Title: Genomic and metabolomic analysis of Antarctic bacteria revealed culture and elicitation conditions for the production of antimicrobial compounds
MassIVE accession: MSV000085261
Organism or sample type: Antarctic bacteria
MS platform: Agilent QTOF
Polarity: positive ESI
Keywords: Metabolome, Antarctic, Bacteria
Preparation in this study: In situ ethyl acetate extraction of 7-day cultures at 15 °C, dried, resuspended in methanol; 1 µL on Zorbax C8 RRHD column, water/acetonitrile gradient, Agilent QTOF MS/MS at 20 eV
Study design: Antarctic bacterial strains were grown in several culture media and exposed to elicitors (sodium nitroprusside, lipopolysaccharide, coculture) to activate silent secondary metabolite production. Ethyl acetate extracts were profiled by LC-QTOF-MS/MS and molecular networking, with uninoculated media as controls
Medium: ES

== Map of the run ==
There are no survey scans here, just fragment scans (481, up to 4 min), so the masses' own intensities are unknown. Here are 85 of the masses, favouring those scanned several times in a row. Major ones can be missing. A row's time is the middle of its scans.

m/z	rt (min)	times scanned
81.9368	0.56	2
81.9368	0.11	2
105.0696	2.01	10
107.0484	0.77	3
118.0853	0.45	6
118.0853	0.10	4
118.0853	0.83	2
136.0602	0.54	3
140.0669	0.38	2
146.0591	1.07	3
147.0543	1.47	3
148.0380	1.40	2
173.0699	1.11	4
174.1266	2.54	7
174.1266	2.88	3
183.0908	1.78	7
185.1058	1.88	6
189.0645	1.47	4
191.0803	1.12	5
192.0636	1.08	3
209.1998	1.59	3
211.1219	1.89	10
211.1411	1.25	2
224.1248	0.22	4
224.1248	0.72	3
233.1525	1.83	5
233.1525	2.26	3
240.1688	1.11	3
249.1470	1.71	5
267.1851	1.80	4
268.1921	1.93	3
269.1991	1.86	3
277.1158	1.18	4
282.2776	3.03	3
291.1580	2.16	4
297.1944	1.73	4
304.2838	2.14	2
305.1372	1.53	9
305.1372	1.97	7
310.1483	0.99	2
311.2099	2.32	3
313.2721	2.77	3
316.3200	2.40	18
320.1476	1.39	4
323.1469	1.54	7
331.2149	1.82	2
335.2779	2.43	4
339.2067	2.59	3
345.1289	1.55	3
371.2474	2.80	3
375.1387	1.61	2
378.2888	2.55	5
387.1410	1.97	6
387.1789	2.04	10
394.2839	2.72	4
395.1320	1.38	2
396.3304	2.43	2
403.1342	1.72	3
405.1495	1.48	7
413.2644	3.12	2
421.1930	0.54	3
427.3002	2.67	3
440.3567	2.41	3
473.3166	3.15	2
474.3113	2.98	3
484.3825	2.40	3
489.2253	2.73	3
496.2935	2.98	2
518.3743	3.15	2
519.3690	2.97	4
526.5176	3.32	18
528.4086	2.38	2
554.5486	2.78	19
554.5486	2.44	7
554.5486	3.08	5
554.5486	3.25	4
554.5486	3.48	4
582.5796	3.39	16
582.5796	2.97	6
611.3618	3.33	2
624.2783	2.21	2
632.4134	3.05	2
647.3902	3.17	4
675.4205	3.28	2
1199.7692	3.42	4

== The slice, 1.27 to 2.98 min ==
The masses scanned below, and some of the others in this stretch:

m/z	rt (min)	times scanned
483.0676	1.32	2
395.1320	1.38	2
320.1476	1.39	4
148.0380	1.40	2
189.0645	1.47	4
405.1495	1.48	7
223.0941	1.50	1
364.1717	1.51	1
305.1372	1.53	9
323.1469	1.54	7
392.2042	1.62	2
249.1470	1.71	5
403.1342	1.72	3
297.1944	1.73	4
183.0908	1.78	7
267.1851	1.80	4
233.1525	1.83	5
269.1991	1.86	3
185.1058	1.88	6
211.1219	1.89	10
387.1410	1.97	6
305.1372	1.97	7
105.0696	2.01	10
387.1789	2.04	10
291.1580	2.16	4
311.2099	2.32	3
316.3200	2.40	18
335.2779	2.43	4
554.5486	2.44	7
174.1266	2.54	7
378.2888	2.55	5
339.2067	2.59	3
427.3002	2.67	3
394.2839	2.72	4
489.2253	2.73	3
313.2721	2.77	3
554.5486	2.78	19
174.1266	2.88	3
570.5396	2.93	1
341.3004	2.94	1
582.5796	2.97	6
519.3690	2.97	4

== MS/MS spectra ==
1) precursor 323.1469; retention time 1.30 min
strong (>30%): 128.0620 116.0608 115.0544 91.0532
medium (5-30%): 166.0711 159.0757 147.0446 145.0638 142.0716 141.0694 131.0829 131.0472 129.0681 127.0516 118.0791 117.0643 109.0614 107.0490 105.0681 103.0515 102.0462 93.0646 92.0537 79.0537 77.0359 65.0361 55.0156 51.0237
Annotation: Tentative composition C17H23O6+. (p = 0.57)

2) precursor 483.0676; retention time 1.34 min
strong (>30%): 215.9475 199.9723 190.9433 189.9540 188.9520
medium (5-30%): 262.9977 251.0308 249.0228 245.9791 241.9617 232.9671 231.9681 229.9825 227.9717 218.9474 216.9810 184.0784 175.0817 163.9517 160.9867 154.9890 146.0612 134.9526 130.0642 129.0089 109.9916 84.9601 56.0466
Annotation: Likely inorganic or metal-containing ion. This scan alone may not settle the call. (p = 0.72)

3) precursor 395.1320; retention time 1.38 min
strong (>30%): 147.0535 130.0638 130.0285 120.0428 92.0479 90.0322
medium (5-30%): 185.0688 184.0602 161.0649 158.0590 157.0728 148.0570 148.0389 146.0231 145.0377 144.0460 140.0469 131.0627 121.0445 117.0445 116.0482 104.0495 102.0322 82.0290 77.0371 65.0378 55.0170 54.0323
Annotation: Low-mass fragments fit 104.0495 C7H6N+, 82.0290 C4H4NO+, 55.0170 C3H3O+, 54.0323 C3H4N+.

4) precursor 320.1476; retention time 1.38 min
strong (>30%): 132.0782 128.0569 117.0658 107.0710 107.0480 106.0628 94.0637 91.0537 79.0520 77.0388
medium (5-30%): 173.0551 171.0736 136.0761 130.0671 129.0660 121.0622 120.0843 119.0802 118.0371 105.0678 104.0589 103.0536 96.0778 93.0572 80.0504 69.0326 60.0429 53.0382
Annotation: Tentative composition C17H22NO5+. (p = 0.57)

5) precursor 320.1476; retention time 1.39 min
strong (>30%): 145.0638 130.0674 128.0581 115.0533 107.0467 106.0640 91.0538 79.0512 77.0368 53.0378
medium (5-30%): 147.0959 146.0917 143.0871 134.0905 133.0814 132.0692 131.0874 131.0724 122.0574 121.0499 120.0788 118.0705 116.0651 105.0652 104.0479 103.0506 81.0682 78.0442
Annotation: Likely formula C17H21NO5 ([M+H]+, ion C17H22NO5+). This scan alone may not settle the call. (p = 0.73)

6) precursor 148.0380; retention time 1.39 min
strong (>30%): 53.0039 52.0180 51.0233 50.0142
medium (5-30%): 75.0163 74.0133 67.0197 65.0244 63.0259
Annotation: Likely formula C8H5NO2 ([M+H]+, ion C8H6NO2+). (p = 0.73)

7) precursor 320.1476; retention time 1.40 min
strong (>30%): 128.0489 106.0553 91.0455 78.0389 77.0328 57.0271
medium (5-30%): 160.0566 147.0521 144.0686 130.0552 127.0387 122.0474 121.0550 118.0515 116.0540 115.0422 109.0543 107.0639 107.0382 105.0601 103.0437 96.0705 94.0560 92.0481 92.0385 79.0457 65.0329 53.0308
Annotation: The ion is C17H22NO5+. This scan alone may not settle the call. Some main peaks are unassigned, so the spectrum may be mixed.

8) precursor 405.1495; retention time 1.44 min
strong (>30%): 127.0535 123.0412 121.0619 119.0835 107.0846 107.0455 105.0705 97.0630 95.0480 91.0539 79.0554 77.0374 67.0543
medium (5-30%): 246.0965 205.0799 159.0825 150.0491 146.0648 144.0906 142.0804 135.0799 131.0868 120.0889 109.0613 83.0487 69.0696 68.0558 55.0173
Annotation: Low-mass fragments fit 79.0554 C6H7+, 69.0696 C5H9+, 67.0543 C5H7+, 55.0173 C3H3O+. Formula candidates: C16H25N2O10+ 0.45.

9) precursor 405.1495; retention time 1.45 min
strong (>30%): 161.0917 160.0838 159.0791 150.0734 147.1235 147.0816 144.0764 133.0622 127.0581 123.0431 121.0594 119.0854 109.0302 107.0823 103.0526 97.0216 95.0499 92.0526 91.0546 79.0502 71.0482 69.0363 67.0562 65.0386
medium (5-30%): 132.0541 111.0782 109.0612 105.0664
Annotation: Low-mass fragments fit 147.1235 C5H15N4O+, 119.0854 C9H11+, 91.0546 C7H7+, 65.0386 C5H5+. Commonly read as 91.0546 (benzyl or tropylium), though other structures fit.

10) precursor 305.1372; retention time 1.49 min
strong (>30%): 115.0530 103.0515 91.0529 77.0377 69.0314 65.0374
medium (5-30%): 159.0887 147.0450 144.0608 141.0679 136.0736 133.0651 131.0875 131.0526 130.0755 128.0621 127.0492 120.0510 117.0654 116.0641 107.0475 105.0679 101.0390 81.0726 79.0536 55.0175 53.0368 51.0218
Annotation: Likely formula C17H20O5 ([M+H]+, ion C17H21O5+). (p = 0.82)

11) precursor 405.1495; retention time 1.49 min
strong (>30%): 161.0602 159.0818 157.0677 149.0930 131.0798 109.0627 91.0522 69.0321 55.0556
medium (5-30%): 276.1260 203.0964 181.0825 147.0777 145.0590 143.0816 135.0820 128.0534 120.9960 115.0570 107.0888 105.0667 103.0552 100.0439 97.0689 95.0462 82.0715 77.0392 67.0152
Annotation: Low-mass fragments fit 145.0590 C5H9N2O3+, 131.0798 C5H11N2O2+, 55.0556 C4H7+.

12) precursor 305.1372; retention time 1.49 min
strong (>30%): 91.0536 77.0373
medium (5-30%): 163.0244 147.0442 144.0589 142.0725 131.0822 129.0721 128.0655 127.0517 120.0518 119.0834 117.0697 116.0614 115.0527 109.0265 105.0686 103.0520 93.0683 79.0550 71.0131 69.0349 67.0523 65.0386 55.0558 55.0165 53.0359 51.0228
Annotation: Likely formula C17H20O5 ([M+H]+, ion C17H21O5+). (p = 0.83)

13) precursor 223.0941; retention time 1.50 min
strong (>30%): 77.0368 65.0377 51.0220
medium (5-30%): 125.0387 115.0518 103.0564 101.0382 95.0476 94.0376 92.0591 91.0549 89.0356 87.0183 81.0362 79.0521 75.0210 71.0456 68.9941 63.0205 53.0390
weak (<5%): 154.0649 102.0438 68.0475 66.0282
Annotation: Mass differences fit C6H10O4 to 77.0368. Tentative composition C12H15O4+. (p = 0.60).
Candidates for C12H14O4 [M+H]+, with the chance of each:
  bis(prop-2-ynyl) hexanedioate, C#CCOC(=O)CCCCC(=O)OCC#C (19%)
  bis(prop-2-ynyl) 2-ethylbutanedioate, C#CCOC(=O)CC(CC)C(=O)OCC#C (4%)
  not listed (77%)

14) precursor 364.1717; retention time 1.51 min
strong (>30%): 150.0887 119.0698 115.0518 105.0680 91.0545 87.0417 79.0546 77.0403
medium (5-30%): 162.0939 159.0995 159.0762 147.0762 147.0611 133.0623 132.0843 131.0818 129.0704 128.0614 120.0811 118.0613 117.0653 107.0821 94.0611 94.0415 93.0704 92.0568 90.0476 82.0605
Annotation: Tentative composition C19H26NO6+. (p = 0.68)

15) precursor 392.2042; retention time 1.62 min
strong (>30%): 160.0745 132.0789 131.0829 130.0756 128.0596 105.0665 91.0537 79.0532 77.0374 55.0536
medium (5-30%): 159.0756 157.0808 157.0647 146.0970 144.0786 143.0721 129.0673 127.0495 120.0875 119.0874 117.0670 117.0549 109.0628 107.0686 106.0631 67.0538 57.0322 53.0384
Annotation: Tentative composition C21H30NO6+. (p = 0.57)

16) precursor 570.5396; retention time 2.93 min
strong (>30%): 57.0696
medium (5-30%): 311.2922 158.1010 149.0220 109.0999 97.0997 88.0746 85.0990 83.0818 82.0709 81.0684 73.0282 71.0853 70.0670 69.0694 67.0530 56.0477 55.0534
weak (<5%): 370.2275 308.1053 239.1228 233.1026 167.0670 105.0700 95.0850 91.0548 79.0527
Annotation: Tentative composition C35H72NO4+. (p = 0.53)

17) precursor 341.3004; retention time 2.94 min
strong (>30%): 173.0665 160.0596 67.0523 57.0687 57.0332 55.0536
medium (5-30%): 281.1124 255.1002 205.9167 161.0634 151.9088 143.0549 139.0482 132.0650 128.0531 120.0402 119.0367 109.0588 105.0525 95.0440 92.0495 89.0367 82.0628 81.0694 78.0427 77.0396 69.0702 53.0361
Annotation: Tentative composition C21H41O3+. This scan alone may not settle the call.

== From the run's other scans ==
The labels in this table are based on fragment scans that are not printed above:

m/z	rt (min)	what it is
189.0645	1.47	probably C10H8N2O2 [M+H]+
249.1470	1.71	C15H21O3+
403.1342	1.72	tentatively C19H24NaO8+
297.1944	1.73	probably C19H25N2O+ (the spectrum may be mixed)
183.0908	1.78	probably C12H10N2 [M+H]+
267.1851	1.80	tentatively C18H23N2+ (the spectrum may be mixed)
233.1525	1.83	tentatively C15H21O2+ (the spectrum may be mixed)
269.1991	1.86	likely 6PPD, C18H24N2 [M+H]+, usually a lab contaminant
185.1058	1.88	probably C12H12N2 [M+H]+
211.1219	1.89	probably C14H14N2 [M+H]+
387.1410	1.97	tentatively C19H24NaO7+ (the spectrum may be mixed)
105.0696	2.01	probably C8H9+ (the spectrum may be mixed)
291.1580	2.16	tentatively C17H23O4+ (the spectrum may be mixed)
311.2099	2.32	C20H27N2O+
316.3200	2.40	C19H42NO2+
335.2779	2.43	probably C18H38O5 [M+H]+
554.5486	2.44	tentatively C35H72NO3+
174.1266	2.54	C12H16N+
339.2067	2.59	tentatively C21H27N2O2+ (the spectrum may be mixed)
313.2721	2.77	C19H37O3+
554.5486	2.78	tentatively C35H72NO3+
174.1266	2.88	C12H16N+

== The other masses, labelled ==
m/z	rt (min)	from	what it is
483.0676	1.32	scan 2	probably an inorganic or metal-containing ion
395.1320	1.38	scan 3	unknown
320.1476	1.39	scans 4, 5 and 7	probably C17H21NO5 [M+H]+
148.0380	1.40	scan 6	probably C8H5NO2 [M+H]+
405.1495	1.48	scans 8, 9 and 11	unknown
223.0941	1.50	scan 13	tentatively C12H15O4+
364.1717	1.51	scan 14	tentatively C19H26NO6+
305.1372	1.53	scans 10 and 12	probably C17H20O5 [M+H]+
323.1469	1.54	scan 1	tentatively C17H23O6+
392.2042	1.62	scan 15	tentatively C21H30NO6+
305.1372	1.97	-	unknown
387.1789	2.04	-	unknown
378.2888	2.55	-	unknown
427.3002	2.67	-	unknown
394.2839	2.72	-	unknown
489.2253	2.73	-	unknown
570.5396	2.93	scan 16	tentatively C35H72NO4+
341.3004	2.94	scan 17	tentatively C21H41O3+
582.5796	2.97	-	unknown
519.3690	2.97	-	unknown